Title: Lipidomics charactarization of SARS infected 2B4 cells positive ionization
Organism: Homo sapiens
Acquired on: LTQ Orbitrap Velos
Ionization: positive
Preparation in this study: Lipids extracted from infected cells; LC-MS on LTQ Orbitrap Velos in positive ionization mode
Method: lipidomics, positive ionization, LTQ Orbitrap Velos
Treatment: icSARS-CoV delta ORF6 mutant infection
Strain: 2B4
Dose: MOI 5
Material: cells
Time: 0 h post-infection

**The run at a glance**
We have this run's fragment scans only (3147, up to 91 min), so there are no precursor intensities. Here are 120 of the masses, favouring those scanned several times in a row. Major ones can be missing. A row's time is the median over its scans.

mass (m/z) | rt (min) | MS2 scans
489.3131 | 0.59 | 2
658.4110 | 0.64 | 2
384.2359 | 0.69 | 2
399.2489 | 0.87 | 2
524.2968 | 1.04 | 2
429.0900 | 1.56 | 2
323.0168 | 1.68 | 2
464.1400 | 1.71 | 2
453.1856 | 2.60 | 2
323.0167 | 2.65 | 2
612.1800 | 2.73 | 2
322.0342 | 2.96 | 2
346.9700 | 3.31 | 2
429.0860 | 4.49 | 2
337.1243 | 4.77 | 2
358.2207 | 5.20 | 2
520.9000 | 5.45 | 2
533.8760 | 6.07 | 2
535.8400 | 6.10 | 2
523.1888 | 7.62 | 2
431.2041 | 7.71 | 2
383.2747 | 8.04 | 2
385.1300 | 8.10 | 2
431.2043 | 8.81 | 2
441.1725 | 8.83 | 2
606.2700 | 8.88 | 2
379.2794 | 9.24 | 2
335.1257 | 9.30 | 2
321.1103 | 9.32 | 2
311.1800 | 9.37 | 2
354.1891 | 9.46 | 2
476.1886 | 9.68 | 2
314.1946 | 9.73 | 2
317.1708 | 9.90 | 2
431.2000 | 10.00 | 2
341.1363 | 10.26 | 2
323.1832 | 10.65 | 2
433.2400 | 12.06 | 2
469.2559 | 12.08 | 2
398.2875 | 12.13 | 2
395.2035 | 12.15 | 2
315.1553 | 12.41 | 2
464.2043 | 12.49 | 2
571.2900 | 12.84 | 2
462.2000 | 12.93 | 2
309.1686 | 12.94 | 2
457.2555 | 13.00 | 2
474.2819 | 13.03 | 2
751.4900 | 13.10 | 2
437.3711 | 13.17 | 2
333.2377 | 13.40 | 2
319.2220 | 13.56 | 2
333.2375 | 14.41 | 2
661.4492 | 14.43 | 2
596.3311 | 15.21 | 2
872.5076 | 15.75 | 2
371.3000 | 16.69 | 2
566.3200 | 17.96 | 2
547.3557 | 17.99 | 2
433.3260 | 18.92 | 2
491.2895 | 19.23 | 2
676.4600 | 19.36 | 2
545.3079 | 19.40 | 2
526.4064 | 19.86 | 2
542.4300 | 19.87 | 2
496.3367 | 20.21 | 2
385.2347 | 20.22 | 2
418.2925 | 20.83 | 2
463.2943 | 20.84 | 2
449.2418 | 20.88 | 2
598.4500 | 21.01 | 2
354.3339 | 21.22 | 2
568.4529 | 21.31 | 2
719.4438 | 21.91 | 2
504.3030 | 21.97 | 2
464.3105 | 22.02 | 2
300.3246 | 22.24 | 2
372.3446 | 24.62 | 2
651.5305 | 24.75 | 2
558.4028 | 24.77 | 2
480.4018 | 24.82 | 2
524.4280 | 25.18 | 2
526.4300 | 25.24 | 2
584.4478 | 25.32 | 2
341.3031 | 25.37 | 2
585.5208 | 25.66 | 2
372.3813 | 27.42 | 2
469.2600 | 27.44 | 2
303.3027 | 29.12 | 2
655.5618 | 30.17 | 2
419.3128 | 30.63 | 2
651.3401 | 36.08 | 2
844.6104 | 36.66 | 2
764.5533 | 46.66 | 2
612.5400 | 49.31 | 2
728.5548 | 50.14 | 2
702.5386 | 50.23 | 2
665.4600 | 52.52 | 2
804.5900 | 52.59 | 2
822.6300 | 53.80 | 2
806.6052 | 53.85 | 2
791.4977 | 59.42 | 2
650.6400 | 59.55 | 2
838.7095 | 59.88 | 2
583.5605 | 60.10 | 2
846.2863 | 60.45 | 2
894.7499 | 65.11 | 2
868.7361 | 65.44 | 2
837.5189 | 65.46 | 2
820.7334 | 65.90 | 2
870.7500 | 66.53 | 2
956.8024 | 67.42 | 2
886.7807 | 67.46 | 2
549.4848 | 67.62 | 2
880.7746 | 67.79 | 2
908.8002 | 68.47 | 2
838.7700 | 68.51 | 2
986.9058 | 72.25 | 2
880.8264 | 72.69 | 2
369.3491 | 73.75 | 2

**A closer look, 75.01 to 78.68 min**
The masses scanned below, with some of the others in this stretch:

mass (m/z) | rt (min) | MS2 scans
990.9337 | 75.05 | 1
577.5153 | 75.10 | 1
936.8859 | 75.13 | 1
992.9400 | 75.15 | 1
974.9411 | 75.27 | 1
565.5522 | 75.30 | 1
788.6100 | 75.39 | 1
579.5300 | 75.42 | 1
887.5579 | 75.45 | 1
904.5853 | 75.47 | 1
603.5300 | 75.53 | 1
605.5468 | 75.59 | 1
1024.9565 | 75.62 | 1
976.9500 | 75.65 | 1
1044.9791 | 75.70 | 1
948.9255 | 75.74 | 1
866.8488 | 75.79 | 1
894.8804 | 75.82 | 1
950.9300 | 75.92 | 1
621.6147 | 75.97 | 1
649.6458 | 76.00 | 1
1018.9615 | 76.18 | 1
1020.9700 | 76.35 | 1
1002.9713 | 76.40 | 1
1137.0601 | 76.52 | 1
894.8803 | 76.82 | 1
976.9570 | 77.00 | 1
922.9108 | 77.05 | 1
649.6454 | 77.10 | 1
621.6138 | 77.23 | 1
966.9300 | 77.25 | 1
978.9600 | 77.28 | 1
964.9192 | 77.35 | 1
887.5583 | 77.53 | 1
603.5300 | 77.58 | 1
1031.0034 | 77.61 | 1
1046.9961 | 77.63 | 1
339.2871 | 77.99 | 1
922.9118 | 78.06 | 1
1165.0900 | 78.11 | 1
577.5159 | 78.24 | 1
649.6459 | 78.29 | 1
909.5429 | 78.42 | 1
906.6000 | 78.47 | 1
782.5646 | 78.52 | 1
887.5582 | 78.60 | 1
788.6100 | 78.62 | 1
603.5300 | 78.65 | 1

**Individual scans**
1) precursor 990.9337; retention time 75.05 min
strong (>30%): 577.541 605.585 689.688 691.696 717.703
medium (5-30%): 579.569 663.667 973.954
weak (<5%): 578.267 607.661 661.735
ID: Ion formula C63H124NO6+; adduct and structure open. This scan alone may not settle the call.
Fragment ions: m/z 579.569 C38H75O3+; m/z 605.585 C40H77O3+; m/z 691.696 C46H91O3+

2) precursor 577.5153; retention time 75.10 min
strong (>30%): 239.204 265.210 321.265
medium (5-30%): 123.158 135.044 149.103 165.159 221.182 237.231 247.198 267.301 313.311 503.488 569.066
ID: Ion formula C37H69O4+; adduct and structure open. This scan alone may not settle the call.

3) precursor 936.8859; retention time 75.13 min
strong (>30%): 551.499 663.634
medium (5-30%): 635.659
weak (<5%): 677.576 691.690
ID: Ion formula probably C59H118NO6+.

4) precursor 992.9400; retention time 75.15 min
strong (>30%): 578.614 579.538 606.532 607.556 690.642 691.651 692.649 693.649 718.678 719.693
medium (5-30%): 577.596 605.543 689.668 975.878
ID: Ion formula probably C63H124NO6+. The selected precursor is its M+2 isotope peak.

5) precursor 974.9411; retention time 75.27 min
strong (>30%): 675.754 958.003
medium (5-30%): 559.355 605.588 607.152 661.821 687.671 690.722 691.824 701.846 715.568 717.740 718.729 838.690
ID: Ion formula probably C63H124NO5+. This scan alone may not settle the call.

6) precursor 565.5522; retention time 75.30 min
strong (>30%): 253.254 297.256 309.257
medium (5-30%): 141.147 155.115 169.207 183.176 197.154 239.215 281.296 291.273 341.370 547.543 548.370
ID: Ion formula probably C37H73O3+.

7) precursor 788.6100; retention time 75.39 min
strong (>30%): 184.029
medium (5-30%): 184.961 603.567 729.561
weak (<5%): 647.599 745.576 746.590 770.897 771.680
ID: Ion formula probably C44H87NO8P+. This scan alone may not settle the call.

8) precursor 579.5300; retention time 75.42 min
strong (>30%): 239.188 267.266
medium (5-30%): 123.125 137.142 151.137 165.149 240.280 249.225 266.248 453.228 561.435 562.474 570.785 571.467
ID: Ion formula C37H71O4+; adduct and structure open. This scan alone may not settle the call.

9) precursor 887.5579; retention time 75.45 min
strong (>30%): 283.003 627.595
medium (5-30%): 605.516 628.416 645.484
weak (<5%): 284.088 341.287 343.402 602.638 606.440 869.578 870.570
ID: Tentatively the lipid PI 38:4 (C47H83O13P, [M+H]+). This scan alone may not settle the call.
Fragment ions: m/z 283.003 C4H12O12P+; m/z 645.484 C36H70O7P+

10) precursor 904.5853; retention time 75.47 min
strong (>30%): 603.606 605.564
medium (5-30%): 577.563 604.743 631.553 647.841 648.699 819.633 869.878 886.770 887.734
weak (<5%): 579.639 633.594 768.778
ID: Ion formula probably C47H87NO13P+.
Fragment ions: m/z 603.606 C41H79O2+; m/z 605.564 C43H73O+

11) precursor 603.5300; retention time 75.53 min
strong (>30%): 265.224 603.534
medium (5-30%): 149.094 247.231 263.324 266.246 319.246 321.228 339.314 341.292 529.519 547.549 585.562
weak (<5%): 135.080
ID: Ion formula probably C39H71O4+. This scan alone may not settle the call.

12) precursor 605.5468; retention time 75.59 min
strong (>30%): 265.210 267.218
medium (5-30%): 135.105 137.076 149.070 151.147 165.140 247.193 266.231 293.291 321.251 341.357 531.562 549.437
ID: Ion formula probably C39H73O4+. This scan alone may not settle the call.

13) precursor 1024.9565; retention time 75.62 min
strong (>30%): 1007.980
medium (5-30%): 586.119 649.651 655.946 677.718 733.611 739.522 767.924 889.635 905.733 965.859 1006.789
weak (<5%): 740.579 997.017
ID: Ion formula probably C67H126NO5+. This scan alone may not settle the call. Much of the strong signal is not assigned to this ion.

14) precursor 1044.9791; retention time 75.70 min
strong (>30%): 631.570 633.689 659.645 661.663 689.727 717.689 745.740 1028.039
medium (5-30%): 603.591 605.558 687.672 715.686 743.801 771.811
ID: Ion formula probably C67H130NO6+. This scan alone may not settle the call.

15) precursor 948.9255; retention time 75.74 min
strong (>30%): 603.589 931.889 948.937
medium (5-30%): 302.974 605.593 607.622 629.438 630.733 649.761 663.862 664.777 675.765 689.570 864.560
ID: Ion formula probably C61H122NO5+. This scan alone may not settle the call.

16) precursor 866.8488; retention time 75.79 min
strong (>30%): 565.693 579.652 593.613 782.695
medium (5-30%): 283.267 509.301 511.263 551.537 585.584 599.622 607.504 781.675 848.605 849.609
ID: Ion formula probably C55H112NO5+. This scan alone may not settle the call.

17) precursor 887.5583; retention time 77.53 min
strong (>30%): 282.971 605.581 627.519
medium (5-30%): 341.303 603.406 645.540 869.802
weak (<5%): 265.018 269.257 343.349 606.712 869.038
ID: Likely formula C45H85O13P ([M+Na]+, ion C45H85NaO13P+). Class: Glycerophospholipids. This scan alone may not settle the call.
Fragment ions: m/z 341.303 C21H41O3+; m/z 605.581 C38H78NaO3+

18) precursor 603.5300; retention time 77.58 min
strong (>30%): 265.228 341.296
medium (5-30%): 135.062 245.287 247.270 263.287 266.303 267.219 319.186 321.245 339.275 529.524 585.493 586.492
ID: Ion formula C39H71O4+; adduct and structure open. This scan alone may not settle the call.

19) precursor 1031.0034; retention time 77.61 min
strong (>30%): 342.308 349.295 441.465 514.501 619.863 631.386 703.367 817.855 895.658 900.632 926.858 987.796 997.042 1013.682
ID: Ion formula probably C67H132NO5+. This scan alone may not settle the call. Much of the strong signal is not assigned to this ion.

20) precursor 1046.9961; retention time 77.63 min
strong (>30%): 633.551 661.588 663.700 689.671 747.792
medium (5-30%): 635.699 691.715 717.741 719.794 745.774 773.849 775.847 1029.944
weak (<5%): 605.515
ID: Ion formula probably C67H132NO6+. This scan alone may not settle the call.

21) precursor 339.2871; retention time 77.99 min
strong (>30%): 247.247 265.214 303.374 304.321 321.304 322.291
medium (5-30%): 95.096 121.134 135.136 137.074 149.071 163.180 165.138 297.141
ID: Ion formula probably C21H39O3+. Much of the strong signal is not assigned to this ion.

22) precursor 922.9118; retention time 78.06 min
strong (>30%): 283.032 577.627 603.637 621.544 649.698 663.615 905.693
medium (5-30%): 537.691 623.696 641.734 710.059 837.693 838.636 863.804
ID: Ion formula probably C59H120NO5+. This scan alone may not settle the call. Much of the strong signal is not assigned to this ion.

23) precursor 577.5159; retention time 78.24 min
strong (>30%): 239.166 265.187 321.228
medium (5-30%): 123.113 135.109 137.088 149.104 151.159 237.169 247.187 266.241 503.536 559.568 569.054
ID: Ion formula C37H69O4+; adduct and structure open. This scan alone may not settle the call.

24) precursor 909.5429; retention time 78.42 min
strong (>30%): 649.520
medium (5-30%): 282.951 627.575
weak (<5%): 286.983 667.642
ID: Likely the lipid PI 40:7 (C49H81O13P, [M+H]+).
Fragment ions: m/z 649.520 C36H73O9+

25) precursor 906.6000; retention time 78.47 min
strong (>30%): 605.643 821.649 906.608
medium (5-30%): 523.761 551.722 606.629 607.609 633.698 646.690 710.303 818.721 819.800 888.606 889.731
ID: Ion formula probably C47H89NO13P+. This ion alone may not settle the call.

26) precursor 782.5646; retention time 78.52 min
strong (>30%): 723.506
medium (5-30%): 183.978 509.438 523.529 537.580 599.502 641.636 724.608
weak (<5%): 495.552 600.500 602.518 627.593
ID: Ion formula probably C44H81NO8P+. Much of the strong signal is not assigned to this ion.

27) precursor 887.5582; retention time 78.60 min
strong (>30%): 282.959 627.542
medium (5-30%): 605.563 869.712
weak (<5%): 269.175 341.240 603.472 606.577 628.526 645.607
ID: Tentatively the lipid PI 38:4 (C47H83O13P, [M+H]+). This scan alone may not settle the call.
Fragment ions: m/z 627.542 C38H76O4P+

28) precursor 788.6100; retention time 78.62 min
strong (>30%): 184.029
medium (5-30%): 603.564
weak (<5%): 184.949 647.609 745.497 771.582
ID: Ion formula probably C44H87NO8P+. This scan alone may not settle the call.

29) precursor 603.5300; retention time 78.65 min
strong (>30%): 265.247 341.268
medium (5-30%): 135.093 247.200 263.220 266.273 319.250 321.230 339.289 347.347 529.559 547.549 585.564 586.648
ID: Ion formula probably C39H71O4+.

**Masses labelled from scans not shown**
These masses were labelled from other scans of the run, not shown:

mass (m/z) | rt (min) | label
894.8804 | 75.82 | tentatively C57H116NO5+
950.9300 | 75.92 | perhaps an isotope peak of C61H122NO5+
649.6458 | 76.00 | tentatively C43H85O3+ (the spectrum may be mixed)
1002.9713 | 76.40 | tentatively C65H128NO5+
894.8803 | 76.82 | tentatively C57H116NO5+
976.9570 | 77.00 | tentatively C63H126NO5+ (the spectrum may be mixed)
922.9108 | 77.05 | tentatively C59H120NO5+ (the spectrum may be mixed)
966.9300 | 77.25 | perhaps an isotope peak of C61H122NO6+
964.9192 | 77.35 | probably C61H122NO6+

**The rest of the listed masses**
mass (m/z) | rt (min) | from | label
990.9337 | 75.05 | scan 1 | probably C63H124NO6+
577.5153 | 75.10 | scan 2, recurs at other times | probably C37H69O4+ (perhaps background, or a peak's tail)
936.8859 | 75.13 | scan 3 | tentatively C59H118NO6+
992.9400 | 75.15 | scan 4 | perhaps an isotope peak of C63H124NO6+
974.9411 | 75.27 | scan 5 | tentatively C63H124NO5+
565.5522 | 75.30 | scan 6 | tentatively C37H73O3+
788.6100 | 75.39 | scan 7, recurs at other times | tentatively C44H87NO8P+ (perhaps background, or a peak's tail)
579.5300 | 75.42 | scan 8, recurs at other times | probably C37H71O4+ (perhaps background, or a peak's tail)
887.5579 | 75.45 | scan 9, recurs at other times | tentatively PI 38:4, C47H83O13P [M+H]+ (perhaps background, or a peak's tail)
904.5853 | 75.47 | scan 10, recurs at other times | tentatively C47H87NO13P+ (perhaps background, or a peak's tail)
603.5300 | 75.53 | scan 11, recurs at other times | tentatively C39H71O4+ (perhaps background, or a peak's tail)
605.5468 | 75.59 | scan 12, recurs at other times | tentatively C39H73O4+ (perhaps background, or a peak's tail)
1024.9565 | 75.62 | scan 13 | tentatively C67H126NO5+ (the spectrum may be mixed)
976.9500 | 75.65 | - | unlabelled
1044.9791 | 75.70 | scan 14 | tentatively C67H130NO6+
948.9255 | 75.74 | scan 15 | tentatively C61H122NO5+
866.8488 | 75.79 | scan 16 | tentatively C55H112NO5+
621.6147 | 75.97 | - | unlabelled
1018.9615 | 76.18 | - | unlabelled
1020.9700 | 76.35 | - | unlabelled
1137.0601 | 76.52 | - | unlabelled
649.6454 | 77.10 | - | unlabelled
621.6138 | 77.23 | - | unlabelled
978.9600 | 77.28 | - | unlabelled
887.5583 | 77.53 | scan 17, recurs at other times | probably C45H85O13P [M+Na]+ (perhaps background, or a peak's tail)
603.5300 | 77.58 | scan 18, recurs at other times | probably C39H71O4+ (perhaps background, or a peak's tail)
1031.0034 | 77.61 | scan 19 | tentatively C67H132NO5+ (the spectrum may be mixed)
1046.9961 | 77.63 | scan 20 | tentatively C67H132NO6+
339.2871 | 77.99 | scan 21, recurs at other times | tentatively C21H39O3+ (the spectrum may be mixed) (perhaps background, or a peak's tail)
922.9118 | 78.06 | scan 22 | tentatively C59H120NO5+ (the spectrum may be mixed)
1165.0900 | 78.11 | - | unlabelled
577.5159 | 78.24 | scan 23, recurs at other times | probably C37H69O4+ (perhaps background, or a peak's tail)
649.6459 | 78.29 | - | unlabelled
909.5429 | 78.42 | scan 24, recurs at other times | likely PI 40:7, C49H81O13P [M+H]+ (perhaps background, or a peak's tail)
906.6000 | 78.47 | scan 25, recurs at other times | tentatively C47H89NO13P+ (perhaps background, or a peak's tail)
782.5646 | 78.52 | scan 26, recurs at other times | tentatively C44H81NO8P+ (the spectrum may be mixed) (perhaps background, or a peak's tail)
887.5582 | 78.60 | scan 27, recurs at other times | tentatively PI 38:4, C47H83O13P [M+H]+ (perhaps background, or a peak's tail)
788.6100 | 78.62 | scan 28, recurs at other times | tentatively C44H87NO8P+ (perhaps background, or a peak's tail)
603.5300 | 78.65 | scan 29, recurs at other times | tentatively C39H71O4+ (perhaps background, or a peak's tail)